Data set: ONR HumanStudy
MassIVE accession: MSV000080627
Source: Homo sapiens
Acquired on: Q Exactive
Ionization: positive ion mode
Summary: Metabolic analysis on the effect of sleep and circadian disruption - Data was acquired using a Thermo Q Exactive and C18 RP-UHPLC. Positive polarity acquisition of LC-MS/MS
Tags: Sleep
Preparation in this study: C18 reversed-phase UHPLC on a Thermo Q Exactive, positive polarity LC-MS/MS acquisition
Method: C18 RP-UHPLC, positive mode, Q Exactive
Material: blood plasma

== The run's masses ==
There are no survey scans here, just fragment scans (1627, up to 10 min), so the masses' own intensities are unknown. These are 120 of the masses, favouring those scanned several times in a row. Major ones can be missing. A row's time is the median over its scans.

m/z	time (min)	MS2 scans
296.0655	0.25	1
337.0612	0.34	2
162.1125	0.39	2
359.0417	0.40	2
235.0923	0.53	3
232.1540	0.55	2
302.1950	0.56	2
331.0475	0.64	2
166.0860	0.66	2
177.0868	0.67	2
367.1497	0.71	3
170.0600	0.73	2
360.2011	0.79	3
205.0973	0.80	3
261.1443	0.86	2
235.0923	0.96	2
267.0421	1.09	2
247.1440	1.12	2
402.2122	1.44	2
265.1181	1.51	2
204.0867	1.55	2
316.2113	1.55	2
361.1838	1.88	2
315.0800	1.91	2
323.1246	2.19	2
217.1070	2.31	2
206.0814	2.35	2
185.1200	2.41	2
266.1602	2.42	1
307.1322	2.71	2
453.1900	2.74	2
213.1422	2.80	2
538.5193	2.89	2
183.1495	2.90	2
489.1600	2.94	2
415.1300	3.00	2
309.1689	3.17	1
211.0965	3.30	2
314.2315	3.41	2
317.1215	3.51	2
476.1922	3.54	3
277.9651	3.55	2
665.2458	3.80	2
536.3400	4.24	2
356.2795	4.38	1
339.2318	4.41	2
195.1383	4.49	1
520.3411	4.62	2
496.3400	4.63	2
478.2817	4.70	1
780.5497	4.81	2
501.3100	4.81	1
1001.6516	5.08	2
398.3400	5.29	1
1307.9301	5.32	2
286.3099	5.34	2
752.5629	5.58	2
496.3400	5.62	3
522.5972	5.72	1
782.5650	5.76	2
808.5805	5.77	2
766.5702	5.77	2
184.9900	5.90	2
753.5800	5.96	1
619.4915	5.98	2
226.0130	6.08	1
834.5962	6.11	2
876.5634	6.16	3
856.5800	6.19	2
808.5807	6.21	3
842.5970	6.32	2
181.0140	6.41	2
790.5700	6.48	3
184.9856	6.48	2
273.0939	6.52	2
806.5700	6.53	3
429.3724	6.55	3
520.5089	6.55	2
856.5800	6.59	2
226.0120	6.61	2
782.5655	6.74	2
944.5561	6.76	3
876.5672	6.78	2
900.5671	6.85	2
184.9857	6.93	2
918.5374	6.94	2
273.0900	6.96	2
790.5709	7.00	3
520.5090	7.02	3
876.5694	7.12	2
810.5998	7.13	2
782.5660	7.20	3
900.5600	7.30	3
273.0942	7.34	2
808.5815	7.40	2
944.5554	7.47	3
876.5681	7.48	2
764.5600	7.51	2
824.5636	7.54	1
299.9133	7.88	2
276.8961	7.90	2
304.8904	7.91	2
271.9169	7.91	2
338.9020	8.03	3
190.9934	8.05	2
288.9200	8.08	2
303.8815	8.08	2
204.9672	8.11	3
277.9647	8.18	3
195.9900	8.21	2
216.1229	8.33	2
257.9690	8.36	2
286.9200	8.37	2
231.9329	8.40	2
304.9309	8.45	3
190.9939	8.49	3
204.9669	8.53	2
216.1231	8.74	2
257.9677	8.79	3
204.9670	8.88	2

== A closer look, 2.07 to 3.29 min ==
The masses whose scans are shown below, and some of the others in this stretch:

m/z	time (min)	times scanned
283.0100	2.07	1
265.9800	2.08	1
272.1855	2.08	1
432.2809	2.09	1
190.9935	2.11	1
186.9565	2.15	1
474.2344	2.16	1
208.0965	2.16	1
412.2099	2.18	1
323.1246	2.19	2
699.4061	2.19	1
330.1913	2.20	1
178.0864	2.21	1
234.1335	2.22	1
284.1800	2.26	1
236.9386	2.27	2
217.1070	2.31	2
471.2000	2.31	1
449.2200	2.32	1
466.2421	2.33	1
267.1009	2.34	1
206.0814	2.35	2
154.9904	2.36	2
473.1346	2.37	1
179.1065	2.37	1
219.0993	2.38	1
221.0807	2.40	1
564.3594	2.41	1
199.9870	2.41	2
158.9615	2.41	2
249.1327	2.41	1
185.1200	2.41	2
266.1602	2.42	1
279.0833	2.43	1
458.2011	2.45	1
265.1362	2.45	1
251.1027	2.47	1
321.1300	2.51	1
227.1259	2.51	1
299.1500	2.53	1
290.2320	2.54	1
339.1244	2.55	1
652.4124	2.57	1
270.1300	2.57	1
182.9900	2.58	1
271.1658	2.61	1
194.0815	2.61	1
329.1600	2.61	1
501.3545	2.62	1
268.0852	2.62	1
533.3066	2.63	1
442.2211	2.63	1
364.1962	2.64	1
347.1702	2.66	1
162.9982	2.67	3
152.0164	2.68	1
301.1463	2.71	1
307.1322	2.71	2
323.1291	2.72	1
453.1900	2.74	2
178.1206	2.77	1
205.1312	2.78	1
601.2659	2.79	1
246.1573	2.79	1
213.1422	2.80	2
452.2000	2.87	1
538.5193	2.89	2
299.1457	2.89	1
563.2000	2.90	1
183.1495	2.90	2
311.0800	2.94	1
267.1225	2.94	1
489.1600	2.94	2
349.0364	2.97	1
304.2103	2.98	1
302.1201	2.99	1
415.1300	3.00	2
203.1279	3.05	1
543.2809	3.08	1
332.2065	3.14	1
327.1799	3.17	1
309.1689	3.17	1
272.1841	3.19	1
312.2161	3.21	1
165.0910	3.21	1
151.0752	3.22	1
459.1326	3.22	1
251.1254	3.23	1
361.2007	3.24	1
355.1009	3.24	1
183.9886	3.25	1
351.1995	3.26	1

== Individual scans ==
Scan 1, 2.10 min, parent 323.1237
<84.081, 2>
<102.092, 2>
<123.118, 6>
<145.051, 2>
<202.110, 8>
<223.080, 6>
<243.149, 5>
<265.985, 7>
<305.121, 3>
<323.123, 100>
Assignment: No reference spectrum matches. No confident formula. Small ions: 102.092 C5H12NO+, 84.081 C5H10N+.

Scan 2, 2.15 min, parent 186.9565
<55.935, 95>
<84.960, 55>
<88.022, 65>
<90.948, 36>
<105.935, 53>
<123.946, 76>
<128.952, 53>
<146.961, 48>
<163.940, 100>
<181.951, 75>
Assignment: Likely inorganic or metal-containing ion. Confidence 0.80.

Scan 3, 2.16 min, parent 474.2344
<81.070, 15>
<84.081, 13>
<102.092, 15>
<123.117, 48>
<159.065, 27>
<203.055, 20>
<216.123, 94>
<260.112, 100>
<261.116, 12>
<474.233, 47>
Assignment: Best ion formula, uncertain: C22H36NO10+. Confidence 0.70.
Peaks: 81.070 = C6H9+ | 84.081 = C5H10N+ | 102.092 = C5H12NO+ | 123.117 = C9H15+ | 159.065 = C7H11O4+ | 203.055 = C8H11O6+ | 216.123 = C10H18NO4+ | 260.112 = C11H18NO6+ | 474.233 = C22H36NO10+ precursor

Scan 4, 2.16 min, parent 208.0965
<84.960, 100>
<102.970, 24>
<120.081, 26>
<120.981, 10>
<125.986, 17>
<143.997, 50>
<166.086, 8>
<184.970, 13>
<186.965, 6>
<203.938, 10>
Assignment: Composition C11H14NO3+; not identified further. This scan alone may not settle the call. Some main peaks are unassigned, so the spectrum may be mixed.

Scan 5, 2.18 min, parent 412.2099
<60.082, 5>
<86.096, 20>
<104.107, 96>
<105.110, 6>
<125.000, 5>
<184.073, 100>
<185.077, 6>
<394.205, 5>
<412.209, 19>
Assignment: A weak lead: LPC 9:1;O, C17H34NO8P, [M+H]+. Confidence 0.76.
Peaks: 60.082 = C3H10N+ | 86.096 = C5H12N+ | 104.107 = C5H14NO+ | 125.000 = C2H6O4P+ | 184.073 = C5H15NO4P+ | 412.209 = C17H35NO8P+ precursor

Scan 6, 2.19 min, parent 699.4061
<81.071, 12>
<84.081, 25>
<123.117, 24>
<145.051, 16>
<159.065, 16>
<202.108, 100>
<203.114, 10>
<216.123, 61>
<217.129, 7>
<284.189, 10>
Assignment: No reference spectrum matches. No confident formula. Small ions: 123.117 C9H15+, 84.081 C5H10N+, 81.071 C6H9+.

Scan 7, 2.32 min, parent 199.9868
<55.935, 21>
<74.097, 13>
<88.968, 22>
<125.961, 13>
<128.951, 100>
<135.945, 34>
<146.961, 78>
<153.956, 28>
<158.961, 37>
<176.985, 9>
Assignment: Likely inorganic or metal-containing ion. Confidence 0.80.

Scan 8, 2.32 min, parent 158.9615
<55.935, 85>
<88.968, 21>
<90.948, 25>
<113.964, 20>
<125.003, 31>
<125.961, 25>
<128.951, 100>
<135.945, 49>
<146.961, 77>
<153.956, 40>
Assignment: Likely salt cluster ion. Confidence 0.80.

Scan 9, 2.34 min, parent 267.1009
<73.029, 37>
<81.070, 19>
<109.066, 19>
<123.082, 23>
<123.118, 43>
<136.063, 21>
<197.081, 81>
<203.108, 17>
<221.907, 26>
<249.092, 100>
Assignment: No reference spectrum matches. No confident formula. Small ions: 81.070 C6H9+, 73.029 C3H5O2+.

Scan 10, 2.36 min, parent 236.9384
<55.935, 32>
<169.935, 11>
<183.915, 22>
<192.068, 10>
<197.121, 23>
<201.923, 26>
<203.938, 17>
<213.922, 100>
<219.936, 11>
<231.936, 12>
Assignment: Likely inorganic or metal-containing ion. Confidence 0.80.

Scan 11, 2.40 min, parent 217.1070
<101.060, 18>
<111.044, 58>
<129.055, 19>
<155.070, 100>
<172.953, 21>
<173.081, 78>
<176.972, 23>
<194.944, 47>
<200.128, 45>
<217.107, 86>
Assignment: Tentatively Lactone G (AA-DEG), O=C1CCCCC(=O)OCCOCCO1 (C10H16O5, [M+H]+). Confidence 0.59.
Peaks: 101.060 = C5H9O2+ | 111.044 = C6H7O2+ | 129.055 = C6H9O3+ (loss of C4H8O2) | 155.070 = C8H11O3+ (loss of C2H6O2) | 173.081 = C8H13O4+ (loss of C2H4O) | 217.107 = C10H17O5+ precursor
Structure candidates for C10H16O5 [M+H]+, most likely first: Lactone G (AA-DEG), O=C1CCCCC(=O)OCCOCCO1 (59%) | none of these (41%)

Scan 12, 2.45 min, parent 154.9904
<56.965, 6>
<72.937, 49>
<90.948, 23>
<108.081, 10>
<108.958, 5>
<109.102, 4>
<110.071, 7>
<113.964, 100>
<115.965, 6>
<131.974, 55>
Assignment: Likely inorganic or metal-containing ion. Confidence 0.80.

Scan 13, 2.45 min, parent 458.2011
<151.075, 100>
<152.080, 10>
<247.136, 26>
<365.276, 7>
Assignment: Composition C21H32NO10+; not identified further. Confidence 0.99. Class: Organooxygen compounds.
Peaks: 151.075 = C9H11O2+ | 247.136 = C18H17N+•

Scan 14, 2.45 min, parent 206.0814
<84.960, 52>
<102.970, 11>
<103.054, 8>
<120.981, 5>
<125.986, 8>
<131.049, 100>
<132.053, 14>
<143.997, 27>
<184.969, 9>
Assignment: Composition C11H12NO3+; not identified further. Some main peaks are unassigned, so the spectrum may be mixed.

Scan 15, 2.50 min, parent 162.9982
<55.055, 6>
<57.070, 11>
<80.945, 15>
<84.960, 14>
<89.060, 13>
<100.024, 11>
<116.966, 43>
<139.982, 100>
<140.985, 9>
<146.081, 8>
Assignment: Likely inorganic or metal-containing ion. Confidence 0.80.

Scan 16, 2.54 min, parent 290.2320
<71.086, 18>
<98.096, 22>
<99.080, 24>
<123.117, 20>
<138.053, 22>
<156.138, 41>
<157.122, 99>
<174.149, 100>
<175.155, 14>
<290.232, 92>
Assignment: Likely formula C15H31NO4 ([M+H]+, ion C15H32NO4+). Confidence 0.85.
Peaks: 71.086 = C5H11+ | 98.096 = C6H12N+ | 99.080 = C6H11O+ | 123.117 = C9H15+ | 156.138 = C9H18NO+ | 157.122 = C9H17O2+ | 174.149 = C9H20NO2+ | 290.232 = C15H32NO4+ precursor

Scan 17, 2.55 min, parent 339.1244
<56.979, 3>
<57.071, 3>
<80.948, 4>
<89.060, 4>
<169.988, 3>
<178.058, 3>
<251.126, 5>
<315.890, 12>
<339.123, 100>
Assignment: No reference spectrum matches. No confident formula. Small ions: 89.060 C4H9O2+, 57.071 C4H9+.

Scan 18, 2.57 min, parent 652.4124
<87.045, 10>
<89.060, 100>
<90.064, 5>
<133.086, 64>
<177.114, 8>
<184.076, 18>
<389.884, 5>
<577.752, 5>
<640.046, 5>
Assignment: Likely HO-PEG14-OH, OCCOCCOCCOCCOCCOCCOCCOCCOCCOCCOCCOCCOCCOCCO (C28H58O15, [M+NH4]+). Confidence 0.84. Class: Organooxygen compounds.
Peaks: 87.045 = C4H7O2+ | 89.060 = C4H9O2+ (piece *CCOCCO) | 133.086 = C6H13O3+ (piece *CCOCCOCCO) | 184.076 = C12H10NO+
Structure candidates for C28H58O15 [M+NH4]+, most likely first: HO-PEG14-OH, OCCOCCOCCOCCOCCOCCOCCOCCOCCOCCOCCOCCOCCOCCO (84%) | none of these (16%)

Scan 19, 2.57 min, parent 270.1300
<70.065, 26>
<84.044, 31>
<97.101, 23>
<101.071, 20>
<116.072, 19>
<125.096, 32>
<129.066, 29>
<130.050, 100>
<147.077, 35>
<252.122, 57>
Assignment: Best ion formula, uncertain: C11H21NNaO5+. Another ion of the same compound would help confirm this. Confidence 0.51.
Peaks: 70.065 = C4H8N+ | 84.044 = C4H6NO+ | 97.101 = C7H13+ | 125.096 = C8H13O+ | 130.050 = C5H8NO3+

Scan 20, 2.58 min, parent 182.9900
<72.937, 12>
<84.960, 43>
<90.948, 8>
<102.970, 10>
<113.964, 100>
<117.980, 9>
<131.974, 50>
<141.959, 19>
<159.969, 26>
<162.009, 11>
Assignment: Likely inorganic or metal-containing ion. Confidence 0.80.

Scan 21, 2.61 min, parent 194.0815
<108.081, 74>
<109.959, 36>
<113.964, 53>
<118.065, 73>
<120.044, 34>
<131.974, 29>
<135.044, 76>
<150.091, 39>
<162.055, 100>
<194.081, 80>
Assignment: Likely methyl 4-acetamidobenzoate, COC(=O)c1ccc(NC(C)=O)cc1 (C10H11NO3, [M+H]+). Confidence 0.77.
Peaks: 108.081 = C7H10N+ (loss of C3H2O3) | 118.065 = C8H8N+ (loss of C2H4O3) | 120.044 = C7H6NO+ (loss of C3H6O2) | 135.044 = C8H7O2+ (piece *c1ccc(C(=O)OC)cc1) | 150.091 = C9H12NO+ (loss of CO2) | 162.055 = C9H8NO2+ (loss of CH4O) | 194.081 = C10H12NO3+ precursor
Structure candidates for C10H11NO3 [M+H]+, most likely first: methyl 4-acetamidobenzoate, COC(=O)c1ccc(NC(C)=O)cc1 (77%) | none of these (23%)

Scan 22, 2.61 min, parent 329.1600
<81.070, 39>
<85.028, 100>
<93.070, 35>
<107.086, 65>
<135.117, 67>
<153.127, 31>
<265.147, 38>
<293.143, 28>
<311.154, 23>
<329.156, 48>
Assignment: Composition C16H25O7+; not identified further. This scan alone may not settle the call. Confidence 0.96.
Peaks: 81.070 = C6H9+ | 85.028 = C4H5O2+ | 93.070 = C7H9+ | 107.086 = C8H11+ | 135.117 = C10H15+ | 153.127 = C10H17O+ | 329.156 = C16H25O7+ precursor

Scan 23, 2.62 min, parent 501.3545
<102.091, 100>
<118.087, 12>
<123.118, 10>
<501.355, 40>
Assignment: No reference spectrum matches. Candidate ion formulas, none certain: C26H49N2O7+ 0.09.

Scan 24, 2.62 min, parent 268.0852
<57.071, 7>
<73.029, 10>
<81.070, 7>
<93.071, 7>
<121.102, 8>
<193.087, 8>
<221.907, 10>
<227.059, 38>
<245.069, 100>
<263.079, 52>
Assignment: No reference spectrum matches. No confident formula. Small ions: 93.071 C7H9+, 81.070 C6H9+, 73.029 C3H5O2+, 57.071 C4H9+.

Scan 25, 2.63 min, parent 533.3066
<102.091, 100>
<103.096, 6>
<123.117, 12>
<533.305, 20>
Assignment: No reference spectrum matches. Candidate ion formulas, none certain: C25H45N2O10+ 0.14. Small ions: 123.117 C9H15+.

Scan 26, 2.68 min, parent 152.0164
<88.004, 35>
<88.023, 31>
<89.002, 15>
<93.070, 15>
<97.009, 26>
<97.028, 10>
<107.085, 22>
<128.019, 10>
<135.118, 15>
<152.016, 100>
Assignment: Best ion formula, uncertain: C7H6NOS+.

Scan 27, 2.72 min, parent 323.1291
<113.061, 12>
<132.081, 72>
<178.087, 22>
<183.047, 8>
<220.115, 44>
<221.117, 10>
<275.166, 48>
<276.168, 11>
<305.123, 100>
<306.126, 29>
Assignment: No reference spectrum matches. No confident formula. Small ions: 132.081 C9H10N+, 113.061 C6H9O2+.

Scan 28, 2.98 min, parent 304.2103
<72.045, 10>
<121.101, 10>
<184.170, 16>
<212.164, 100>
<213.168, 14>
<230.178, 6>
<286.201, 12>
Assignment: Likely formula C15H29NO5 ([M+H]+, ion C15H30NO5+). Confidence 0.99.
Peaks: 72.045 = C3H6NO+ | 121.101 = C9H13+ | 184.170 = C11H22NO+ | 212.164 = C12H22NO2+ (loss of C3H8O3) | 286.201 = C15H28NO4+ (loss of H2O)
Structure candidates for C15H29NO5 [M+H]+, most likely first: CN(C)C(=O)CCCCCCCCC(=O)OCC(O)CO (in silico) (21%) | none of these (79%)

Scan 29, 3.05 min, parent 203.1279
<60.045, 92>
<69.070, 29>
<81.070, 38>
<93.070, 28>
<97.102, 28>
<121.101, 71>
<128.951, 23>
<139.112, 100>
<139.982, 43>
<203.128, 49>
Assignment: Likely formula C10H18O4 ([M+H]+, ion C10H19O4+). Confidence 0.97.
Peaks: 69.070 = C5H9+ | 81.070 = C6H9+ | 93.070 = C7H9+ | 97.102 = C7H13+ | 121.101 = C9H13+ | 139.112 = C9H15O+ (loss of CH2O2 + H2O) | 203.128 = C10H19O4+ precursor

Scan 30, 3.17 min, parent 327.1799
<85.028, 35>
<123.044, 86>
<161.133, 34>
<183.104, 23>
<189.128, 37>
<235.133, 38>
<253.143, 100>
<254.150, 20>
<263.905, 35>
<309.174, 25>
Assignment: Likely formula C17H26O6 ([M+H]+, ion C17H27O6+). Confidence 0.85.
Peaks: 85.028 = C4H5O2+ | 123.044 = C7H7O2+ | 161.133 = C12H17+ | 189.128 = C13H17O+ | 235.133 = C14H19O3+ (loss of C3H8O3) | 253.143 = C14H21O4+ (loss of C3H6O2) | 254.150 = C14H22O4+•

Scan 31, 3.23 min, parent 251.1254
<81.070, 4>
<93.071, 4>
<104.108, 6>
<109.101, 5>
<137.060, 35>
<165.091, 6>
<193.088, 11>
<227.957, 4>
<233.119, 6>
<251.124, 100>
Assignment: Best ion formula, uncertain: C12H20NaO4+. Confidence 0.62.
Peaks: 81.070 = C6H9+ | 93.071 = C7H9+ | 109.101 = C8H13+ | 137.060 = C8H9O2+ | 165.091 = C10H13O2+ | 251.124 = C12H20NaO4+ precursor

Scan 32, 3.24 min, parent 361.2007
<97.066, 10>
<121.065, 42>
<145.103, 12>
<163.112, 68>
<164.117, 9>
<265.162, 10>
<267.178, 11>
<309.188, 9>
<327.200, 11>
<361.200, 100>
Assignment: Tentatively Cortisone, CC12CCC(=O)C=C1CCC1C2C(=O)CC2(C)C1CCC2(O)C(=O)CO (C21H28O5, [M+H]+). Confidence 0.55.
Peaks: 97.066 = C6H9O+ | 121.065 = C8H9O+ | 163.112 = C11H15O+ | 361.200 = C21H29O5+ precursor
Structure candidates for C21H28O5 [M+H]+, most likely first: Cortisone, CC12CCC(=O)C=C1CCC1C2C(=O)CC2(C)C1CCC2(O)C(=O)CO (55%) | aldosterone hemiacetal, CC12CCC(=O)C=C1CCC1C2C2CC3(C(O)O2)C(C(=O)CO)CCC13 (7%) | Cinerin ii, CC=CCC1=C(C)C(OC(=O)C2C(C=C(C)C(=O)OC)C2(C)C)CC1=O (4%) | CC12CCC(=O)C=C1CCC1C2C(=O)CC2(CO)C(C(=O)CO)CCC12 (in silico) (3%) | none of these (31%)

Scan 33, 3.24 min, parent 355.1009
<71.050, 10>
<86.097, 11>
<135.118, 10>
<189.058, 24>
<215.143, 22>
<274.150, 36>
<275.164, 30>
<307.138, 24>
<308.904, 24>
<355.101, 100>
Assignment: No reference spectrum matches. No confident formula. Small ions: 86.097 C5H12N+, 71.050 C4H7O+.

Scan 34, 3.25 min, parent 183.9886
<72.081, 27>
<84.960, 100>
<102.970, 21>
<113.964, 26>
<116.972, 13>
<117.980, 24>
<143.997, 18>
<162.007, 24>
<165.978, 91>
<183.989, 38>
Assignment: Likely inorganic or metal-containing ion. Confidence 0.80.

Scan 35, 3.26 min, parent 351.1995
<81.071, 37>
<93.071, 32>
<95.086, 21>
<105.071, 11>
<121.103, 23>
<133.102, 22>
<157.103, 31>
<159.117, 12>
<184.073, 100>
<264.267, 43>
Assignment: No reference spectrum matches. No confident formula. Small ions: 159.117 C12H15+, 105.071 C8H9+, 95.086 C7H11+, 93.071 C7H9+, 81.071 C6H9+.

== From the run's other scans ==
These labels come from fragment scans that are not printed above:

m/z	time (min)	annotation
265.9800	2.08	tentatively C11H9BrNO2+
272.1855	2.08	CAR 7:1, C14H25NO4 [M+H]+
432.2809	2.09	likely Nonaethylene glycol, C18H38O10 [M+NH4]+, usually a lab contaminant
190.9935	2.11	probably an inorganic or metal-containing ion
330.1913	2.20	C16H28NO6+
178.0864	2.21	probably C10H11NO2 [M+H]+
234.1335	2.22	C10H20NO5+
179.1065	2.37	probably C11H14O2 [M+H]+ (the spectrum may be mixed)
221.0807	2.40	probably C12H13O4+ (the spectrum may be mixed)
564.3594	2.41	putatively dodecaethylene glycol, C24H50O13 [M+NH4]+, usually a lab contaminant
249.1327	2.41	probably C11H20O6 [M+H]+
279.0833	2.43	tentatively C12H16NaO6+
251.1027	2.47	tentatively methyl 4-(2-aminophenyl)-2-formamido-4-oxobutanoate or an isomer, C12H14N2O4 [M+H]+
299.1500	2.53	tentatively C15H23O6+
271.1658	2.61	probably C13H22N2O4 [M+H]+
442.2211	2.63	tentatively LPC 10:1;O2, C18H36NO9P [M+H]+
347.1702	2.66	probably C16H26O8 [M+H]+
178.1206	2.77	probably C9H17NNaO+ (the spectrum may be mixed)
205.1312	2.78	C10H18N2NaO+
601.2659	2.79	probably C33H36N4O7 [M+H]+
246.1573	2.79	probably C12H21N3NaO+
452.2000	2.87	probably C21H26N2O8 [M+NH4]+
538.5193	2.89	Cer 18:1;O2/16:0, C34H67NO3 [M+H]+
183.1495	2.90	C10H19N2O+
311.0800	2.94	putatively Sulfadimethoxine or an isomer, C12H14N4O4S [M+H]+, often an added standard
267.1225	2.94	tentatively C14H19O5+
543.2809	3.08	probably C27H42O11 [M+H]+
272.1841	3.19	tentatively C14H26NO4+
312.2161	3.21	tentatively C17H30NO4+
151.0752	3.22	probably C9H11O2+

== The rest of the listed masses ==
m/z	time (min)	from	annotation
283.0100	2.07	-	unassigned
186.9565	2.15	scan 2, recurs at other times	probably an inorganic or metal-containing ion (perhaps background, or a peak's tail)
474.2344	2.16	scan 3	tentatively C22H36NO10+
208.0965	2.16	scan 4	probably C11H14NO3+ (the spectrum may be mixed)
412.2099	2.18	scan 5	tentatively LPC 9:1;O, C17H34NO8P [M+H]+
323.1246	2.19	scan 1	unassigned
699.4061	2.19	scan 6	unassigned
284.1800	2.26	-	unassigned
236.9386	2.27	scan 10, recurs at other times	probably an inorganic or metal-containing ion (perhaps background, or a peak's tail)
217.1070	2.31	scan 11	tentatively Lactone G (AA-DEG), C10H16O5 [M+H]+, usually a lab contaminant
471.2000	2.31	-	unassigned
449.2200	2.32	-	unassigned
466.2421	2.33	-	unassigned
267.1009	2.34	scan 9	unassigned
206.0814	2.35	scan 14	probably C11H12NO3+ (the spectrum may be mixed)
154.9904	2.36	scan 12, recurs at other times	probably an inorganic or metal-containing ion (perhaps background, or a peak's tail)
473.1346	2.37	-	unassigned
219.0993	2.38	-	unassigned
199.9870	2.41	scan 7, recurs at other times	probably an inorganic or metal-containing ion (perhaps background, or a peak's tail)
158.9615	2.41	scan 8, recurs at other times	probably a salt cluster ion (perhaps background, or a peak's tail)
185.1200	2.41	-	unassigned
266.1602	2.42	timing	probably [M+NH4]+ of the molecule that gives 249.1327 (C11H20O6)
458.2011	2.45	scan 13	C21H32NO10+
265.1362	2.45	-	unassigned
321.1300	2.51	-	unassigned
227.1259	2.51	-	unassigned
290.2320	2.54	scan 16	probably C15H31NO4 [M+H]+
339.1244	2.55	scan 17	unassigned
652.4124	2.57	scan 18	likely HO-PEG14-OH, C28H58O15 [M+NH4]+, usually a lab contaminant
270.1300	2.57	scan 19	tentatively C11H21NNaO5+
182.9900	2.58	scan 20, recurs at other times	probably an inorganic or metal-containing ion (perhaps background, or a peak's tail)
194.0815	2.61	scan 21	likely methyl 4-acetamidobenzoate, C10H11NO3 [M+H]+
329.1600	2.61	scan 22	probably C16H25O7+
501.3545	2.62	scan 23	unassigned
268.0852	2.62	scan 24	unassigned
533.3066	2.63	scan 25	unassigned
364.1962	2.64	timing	probably [M+NH4]+ of the molecule that gives 347.1702 (C16H26O8)
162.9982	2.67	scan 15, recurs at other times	probably an inorganic or metal-containing ion (perhaps background, or a peak's tail)
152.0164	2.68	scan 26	tentatively C7H6NOS+
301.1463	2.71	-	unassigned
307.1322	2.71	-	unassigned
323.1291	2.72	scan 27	unassigned
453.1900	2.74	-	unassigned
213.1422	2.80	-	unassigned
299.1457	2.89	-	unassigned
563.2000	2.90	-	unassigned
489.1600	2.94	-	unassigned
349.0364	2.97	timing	probably [M+K]+ of the molecule that gives 311.0800 (putatively Sulfadimethoxine or an isomer), often an added standard
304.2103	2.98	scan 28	probably C15H29NO5 [M+H]+
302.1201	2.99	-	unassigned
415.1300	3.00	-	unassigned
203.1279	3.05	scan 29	probably C10H18O4 [M+H]+
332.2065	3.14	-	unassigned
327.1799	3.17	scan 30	probably C17H26O6 [M+H]+
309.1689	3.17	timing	probably [M+H-H2O]+ of the molecule that gives 327.1799 (C17H26O6)
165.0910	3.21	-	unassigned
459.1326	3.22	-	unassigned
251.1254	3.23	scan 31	tentatively C12H20NaO4+
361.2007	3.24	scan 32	tentatively Cortisone, C21H28O5 [M+H]+
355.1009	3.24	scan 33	unassigned
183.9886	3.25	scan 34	probably an inorganic or metal-containing ion
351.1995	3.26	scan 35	unassigned

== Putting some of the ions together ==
- At 2.41 min, 2 masses probably come from one molecule, C11H20O6: 249.1327 [M+H]+ and 266.1602 [M+NH4]+.
- At 2.66 min, 2 masses probably come from one molecule, C16H26O8: 347.1702 [M+H]+ and 364.1962 [M+NH4]+.
- At 2.94 min, 2 masses probably come from one molecule, putatively Sulfadimethoxine or an isomer (C12H14N4O4S), often an added standard: 311.0800 [M+H]+ and 349.0364 [M+K]+.
- At 3.17 min, 2 masses probably come from one molecule, C17H26O6: 327.1799 [M+H]+ and 309.1689 [M+H-H2O]+.